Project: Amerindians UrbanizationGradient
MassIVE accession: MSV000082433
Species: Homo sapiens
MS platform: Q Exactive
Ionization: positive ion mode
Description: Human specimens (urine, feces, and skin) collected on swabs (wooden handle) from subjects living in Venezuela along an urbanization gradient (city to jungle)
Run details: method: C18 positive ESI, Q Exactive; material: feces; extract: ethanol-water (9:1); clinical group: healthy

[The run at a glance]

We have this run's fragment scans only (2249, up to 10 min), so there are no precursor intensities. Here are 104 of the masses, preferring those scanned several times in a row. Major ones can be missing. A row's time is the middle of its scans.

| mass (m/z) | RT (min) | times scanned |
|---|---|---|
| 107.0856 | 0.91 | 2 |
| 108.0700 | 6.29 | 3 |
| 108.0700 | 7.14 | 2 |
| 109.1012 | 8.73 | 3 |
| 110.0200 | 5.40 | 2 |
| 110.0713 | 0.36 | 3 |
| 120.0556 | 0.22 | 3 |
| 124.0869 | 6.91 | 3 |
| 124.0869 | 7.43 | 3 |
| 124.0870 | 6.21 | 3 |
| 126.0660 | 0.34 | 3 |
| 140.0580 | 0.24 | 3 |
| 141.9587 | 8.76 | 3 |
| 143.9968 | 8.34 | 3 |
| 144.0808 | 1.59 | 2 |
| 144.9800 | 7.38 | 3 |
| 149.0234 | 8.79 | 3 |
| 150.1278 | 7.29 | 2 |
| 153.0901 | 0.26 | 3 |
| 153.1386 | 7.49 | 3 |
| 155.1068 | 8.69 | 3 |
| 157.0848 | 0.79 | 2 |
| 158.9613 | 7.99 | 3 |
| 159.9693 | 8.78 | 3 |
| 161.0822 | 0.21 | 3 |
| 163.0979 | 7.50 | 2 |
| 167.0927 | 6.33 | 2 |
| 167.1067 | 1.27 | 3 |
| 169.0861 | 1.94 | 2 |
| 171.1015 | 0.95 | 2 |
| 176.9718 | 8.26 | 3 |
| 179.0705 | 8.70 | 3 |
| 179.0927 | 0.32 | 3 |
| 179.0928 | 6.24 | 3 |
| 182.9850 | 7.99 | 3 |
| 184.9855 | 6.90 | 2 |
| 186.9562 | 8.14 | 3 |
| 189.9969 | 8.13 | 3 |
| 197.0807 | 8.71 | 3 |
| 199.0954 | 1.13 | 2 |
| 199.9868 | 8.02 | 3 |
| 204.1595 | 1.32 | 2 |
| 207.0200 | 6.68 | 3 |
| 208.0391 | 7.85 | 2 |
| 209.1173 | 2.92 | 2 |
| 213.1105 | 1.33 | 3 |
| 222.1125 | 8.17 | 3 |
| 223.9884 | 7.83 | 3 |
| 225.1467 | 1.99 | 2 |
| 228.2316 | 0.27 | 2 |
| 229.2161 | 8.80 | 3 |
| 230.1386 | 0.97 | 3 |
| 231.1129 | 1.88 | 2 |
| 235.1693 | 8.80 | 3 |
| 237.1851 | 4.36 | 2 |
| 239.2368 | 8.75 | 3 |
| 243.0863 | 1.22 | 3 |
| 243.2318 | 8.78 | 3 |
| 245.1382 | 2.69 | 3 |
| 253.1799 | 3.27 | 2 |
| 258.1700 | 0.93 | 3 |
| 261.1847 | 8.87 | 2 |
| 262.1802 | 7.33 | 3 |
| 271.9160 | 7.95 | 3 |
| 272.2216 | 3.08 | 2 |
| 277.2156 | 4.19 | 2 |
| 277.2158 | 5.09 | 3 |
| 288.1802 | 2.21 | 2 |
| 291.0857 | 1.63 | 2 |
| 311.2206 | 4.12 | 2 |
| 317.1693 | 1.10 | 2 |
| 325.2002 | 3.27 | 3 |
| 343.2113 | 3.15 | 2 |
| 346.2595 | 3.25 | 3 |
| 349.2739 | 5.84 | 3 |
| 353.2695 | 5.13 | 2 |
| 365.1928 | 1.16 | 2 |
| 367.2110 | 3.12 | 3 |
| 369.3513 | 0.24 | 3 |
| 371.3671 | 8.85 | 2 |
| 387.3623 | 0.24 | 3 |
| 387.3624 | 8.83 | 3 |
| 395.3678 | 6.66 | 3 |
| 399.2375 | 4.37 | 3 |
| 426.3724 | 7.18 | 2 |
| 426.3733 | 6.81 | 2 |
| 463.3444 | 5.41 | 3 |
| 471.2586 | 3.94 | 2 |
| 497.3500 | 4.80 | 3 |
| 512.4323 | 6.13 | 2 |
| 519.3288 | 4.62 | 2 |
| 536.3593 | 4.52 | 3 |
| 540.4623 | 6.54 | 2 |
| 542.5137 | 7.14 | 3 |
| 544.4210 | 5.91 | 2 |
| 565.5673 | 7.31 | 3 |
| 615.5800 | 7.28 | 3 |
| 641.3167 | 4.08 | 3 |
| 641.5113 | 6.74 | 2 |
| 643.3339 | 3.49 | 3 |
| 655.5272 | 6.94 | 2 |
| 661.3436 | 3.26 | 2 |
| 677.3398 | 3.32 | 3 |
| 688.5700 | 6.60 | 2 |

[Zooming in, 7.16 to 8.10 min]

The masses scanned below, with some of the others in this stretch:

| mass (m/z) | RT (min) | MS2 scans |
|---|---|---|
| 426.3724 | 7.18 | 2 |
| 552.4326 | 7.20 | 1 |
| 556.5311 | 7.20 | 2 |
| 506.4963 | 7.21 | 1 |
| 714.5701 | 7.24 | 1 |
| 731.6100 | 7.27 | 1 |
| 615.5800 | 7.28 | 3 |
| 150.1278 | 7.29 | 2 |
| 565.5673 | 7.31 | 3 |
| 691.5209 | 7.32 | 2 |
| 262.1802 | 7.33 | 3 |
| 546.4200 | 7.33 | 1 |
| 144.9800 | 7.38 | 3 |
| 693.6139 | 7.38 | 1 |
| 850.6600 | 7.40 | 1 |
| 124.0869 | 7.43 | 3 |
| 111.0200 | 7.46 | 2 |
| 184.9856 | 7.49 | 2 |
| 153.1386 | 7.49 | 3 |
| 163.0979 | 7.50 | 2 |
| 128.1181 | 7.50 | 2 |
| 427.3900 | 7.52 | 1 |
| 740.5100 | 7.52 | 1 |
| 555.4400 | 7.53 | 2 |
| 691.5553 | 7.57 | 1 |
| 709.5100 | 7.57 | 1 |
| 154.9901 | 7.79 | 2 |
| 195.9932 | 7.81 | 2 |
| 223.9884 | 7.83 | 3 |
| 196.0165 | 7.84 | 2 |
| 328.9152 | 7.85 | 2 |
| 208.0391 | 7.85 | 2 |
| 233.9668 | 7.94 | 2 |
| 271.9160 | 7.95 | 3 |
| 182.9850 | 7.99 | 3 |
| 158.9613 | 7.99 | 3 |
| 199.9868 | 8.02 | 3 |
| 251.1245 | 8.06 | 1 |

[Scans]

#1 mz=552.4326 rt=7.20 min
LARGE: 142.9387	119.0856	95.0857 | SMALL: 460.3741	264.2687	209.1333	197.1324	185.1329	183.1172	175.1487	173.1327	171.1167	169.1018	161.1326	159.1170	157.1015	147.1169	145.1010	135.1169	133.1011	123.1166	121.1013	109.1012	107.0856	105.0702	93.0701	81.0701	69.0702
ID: Fragments with one fitting formula: 173.1327 C13H17+, 171.1167 C13H15+, 169.1018 C13H13+, 161.1326 C12H17+, 159.1170 C12H15+, 157.1015 C12H13+, 147.1169 C11H15+, 145.1010 C11H13+, 135.1169 C10H15+, 123.1166 C9H15+, 119.0856 C9H11+, 109.1012 C8H13+, 107.0856 C8H11+, 105.0702 C8H9+, 95.0857 C7H11+, 93.0701 C7H9+, 81.0701 C6H9+, 69.0702 C5H9+.

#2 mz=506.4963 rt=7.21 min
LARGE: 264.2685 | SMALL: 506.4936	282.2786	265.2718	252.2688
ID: Tentatively the lipid Cer 33:1;O2 (C33H65NO3, [M+H-H2O]+). (p = 0.55).
Fragment ions: 252.2688 = C17H34N+ | 264.2685 = C18H34N+ | 282.2786 = C18H36NO+ | 506.4936 = C33H64NO2+ (precursor)

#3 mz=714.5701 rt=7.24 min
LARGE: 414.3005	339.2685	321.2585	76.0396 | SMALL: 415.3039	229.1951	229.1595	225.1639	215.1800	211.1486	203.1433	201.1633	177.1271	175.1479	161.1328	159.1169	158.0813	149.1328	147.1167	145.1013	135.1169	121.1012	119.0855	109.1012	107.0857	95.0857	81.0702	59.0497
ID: Ion C44H76NO6+, likely [M+H]+ of C44H75NO6; structure open. (p = 0.81). Class: Steroids and steroid derivatives.
Chance of each structure for C44H75NO6 [M+H]+: 0.12 CCCCCCCCC=CCCCCCCCC(=O)OC1CCC2(C)C(CCC3C2CC(O)C2(C)C(C(C)CCC(=O)NCC(=O)O)CCC32)C1 (in silico) | 0.04 CCCCCCCCC=CCCCCCCCC(=O)OC1CC2CC(O)CCC2(C)C2CCC3(C)C(C(C)CCC(=O)NCC(=O)O)CCC3C12 (in silico) | 0.84 something else
Fragment ions: 59.0497 = C3H7O+ | 76.0396 = C2H6NO2+ | 81.0702 = C6H9+ | 95.0857 = C7H11+ | 107.0857 = C8H11+ | 109.1012 = C8H13+ | 119.0855 = C9H11+ | 135.1169 = C10H15+ | 145.1013 = C11H13+ | 147.1167 = C11H15+ | 149.1328 = C11H17+ | 158.0813 = C7H12NO3+ | 159.1169 = C12H15+ | 161.1328 = C12H17+ | 175.1479 = C13H19+ | 177.1271 = C12H17O+ | 201.1633 = C15H21+ | 203.1433 = C14H19O+ | 211.1486 = C16H19+ | 215.1800 = C16H23+ | 225.1639 = C17H21+ | 229.1595 = C16H21O+ | 229.1951 = C17H25+ | 321.2585 = C24H33+ | 339.2685 = C24H35O+ | 414.3005 = C26H40NO3+

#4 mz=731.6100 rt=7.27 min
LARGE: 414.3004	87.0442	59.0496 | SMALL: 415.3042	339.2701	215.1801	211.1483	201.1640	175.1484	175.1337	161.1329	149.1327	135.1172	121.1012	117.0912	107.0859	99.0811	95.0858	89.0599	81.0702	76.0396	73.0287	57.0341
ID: Fragments with one fitting formula: 149.1327 C11H17+, 135.1172 C10H15+, 117.0912 C6H13O2+, 107.0859 C8H11+, 99.0811 C6H11O+, 95.0858 C7H11+, 89.0599 C4H9O2+, 87.0442 C4H7O2+, 81.0702 C6H9+, 76.0396 C2H6NO2+, 73.0287 C3H5O2+, 59.0496 C3H7O+, 57.0341 C3H5O+.

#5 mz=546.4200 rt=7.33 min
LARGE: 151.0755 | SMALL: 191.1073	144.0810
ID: Fragments with one fitting formula: 144.0810 C10H10N+. Tentative formulas, best first: C30H60NO5S+ 0.16.

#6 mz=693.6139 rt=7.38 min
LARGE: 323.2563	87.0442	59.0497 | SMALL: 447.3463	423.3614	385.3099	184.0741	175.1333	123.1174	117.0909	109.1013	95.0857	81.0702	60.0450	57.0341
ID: Fragments with one fitting formula: 109.1013 C8H13+, 95.0857 C7H11+, 87.0442 C4H7O2+, 81.0702 C6H9+, 59.0497 C3H7O+, 57.0341 C3H5O+.

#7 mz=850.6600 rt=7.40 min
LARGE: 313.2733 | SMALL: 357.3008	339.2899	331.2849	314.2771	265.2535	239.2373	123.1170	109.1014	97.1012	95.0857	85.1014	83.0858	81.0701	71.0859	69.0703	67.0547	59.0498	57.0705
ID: Fragments with one fitting formula: 123.1170 C9H15+, 109.1014 C8H13+, 97.1012 C7H13+, 95.0857 C7H11+, 85.1014 C6H13+, 83.0858 C6H11+, 81.0701 C6H9+, 71.0859 C5H11+, 69.0703 C5H9+, 59.0498 C3H7O+, 57.0705 C4H9+.

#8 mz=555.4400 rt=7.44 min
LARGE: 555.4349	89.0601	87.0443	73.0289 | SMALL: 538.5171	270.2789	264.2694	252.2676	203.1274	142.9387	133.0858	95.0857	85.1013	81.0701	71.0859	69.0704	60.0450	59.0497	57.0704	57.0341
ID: Fragments with one fitting formula: 95.0857 C7H11+, 89.0601 C4H9O2+, 87.0443 C4H7O2+, 81.0701 C6H9+, 73.0289 C3H5O2+, 71.0859 C5H11+, 60.0450 C2H6NO+, 59.0497 C3H7O+, 57.0704 C4H9+, 57.0341 C3H5O+.

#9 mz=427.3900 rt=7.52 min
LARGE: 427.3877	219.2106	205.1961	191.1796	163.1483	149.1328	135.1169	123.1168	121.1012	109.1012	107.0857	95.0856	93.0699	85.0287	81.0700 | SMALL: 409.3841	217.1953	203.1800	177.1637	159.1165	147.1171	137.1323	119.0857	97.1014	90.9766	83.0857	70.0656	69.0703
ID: Tentative formulas, best first: C25H51N2O3+ 0.60. If right, neutral C25H50N2O3, [M+H]+. If C25H51N2O3+: assigned product ions: 219.2106 C16H27+, 217.1953 C16H25+, 205.1961 C15H25+, 203.1800 C15H23+, 191.1796 C14H23+, 177.1637 C13H21+, 163.1483 C12H19+, 159.1165 C12H15+, 149.1328 C11H17+, 147.1171 C11H15+, 137.1323 C10H17+, 135.1169 C10H15+, 123.1168 C9H15+, 119.0857 C9H11+, 109.1012 C8H13+, 107.0857 C8H11+, 97.1014 C7H13+, 95.0856 C7H11+, 93.0699 C7H9+, 85.0287 C4H5O2+, 83.0857 C6H11+, 81.0700 C6H9+, 70.0656 C4H8N+, 69.0703 C5H9+.

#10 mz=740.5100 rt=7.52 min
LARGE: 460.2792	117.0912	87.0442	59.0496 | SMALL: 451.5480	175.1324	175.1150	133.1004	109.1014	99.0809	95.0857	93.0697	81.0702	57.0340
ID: Ion formula probably C44H70NO8+. (p = 0.65).
Fragment ions: 57.0340 = C3H5O+ | 59.0496 = C3H7O+ | 81.0702 = C6H9+ | 87.0442 = C4H7O2+ | 93.0697 = C7H9+ | 95.0857 = C7H11+ | 99.0809 = C6H11O+ | 109.1014 = C8H13+ | 117.0912 = C6H13O2+ | 175.1324 = C9H19O3+

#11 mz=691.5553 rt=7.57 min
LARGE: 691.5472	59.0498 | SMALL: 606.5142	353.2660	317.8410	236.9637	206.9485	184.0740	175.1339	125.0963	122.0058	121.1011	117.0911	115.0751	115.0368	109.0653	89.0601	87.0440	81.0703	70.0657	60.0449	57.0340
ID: Fragments with one fitting formula: 125.0963 C8H13O+, 109.0653 C7H9O+, 89.0601 C4H9O2+, 87.0440 C4H7O2+, 81.0703 C6H9+, 70.0657 C4H8N+, 60.0449 C2H6NO+, 59.0498 C3H7O+, 57.0340 C3H5O+.

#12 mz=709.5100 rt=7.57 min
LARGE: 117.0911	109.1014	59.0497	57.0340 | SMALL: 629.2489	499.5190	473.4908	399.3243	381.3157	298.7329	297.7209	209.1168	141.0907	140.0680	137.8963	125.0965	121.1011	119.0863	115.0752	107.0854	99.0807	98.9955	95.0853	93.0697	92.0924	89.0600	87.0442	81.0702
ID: Fragments with one fitting formula: 125.0965 C8H13O+, 119.0863 C9H11+, 109.1014 C8H13+, 107.0854 C8H11+, 99.0807 C6H11O+, 95.0853 C7H11+, 93.0697 C7H9+, 89.0600 C4H9O2+, 87.0442 C4H7O2+, 81.0702 C6H9+, 59.0497 C3H7O+, 57.0340 C3H5O+. Tentative formulas, best first: C38H69N4O8+ 0.12.

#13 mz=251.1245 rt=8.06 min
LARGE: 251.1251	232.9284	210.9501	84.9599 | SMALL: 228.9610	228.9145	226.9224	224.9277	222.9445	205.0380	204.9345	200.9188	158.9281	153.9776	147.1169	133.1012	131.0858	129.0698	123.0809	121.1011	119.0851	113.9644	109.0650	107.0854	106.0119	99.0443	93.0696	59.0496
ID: Ion formula probably C12H20NaO4+. This scan alone may not settle the call.

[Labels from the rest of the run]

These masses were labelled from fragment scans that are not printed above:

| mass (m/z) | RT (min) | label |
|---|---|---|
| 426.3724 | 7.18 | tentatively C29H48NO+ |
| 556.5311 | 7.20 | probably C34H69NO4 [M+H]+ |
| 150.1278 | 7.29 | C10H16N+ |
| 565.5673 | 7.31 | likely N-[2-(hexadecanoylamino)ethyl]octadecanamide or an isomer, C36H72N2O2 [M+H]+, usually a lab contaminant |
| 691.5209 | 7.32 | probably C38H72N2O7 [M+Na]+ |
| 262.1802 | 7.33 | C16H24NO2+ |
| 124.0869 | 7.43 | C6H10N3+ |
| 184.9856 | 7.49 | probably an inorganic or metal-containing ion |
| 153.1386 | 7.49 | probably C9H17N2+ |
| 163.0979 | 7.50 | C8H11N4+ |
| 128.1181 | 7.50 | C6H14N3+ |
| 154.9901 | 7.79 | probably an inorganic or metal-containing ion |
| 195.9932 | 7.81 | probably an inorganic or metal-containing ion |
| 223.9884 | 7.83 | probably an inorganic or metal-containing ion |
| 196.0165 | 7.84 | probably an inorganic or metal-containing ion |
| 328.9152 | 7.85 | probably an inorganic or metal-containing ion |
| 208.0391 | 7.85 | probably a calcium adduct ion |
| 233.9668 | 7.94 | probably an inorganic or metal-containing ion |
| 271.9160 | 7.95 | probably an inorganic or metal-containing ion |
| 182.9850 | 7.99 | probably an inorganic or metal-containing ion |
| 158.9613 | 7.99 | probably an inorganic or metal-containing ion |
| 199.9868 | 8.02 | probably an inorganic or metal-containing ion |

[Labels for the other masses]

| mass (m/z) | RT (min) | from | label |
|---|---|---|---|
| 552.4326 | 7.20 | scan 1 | unassigned |
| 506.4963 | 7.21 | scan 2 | tentatively Cer 33:1;O2, C33H65NO3 [M+H-H2O]+ |
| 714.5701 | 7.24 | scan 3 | probably C44H75NO6 [M+H]+ |
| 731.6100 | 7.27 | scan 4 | unassigned |
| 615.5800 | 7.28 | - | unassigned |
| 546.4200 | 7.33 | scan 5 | unassigned |
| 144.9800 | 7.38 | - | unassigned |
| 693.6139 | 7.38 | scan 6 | unassigned |
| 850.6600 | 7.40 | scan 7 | unassigned |
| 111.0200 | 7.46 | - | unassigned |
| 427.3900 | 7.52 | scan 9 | unassigned |
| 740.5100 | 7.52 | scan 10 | tentatively C44H70NO8+ |
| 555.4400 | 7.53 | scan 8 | unassigned |
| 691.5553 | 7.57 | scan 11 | unassigned |
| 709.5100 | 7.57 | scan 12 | unassigned |
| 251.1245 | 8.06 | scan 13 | tentatively C12H20NaO4+ |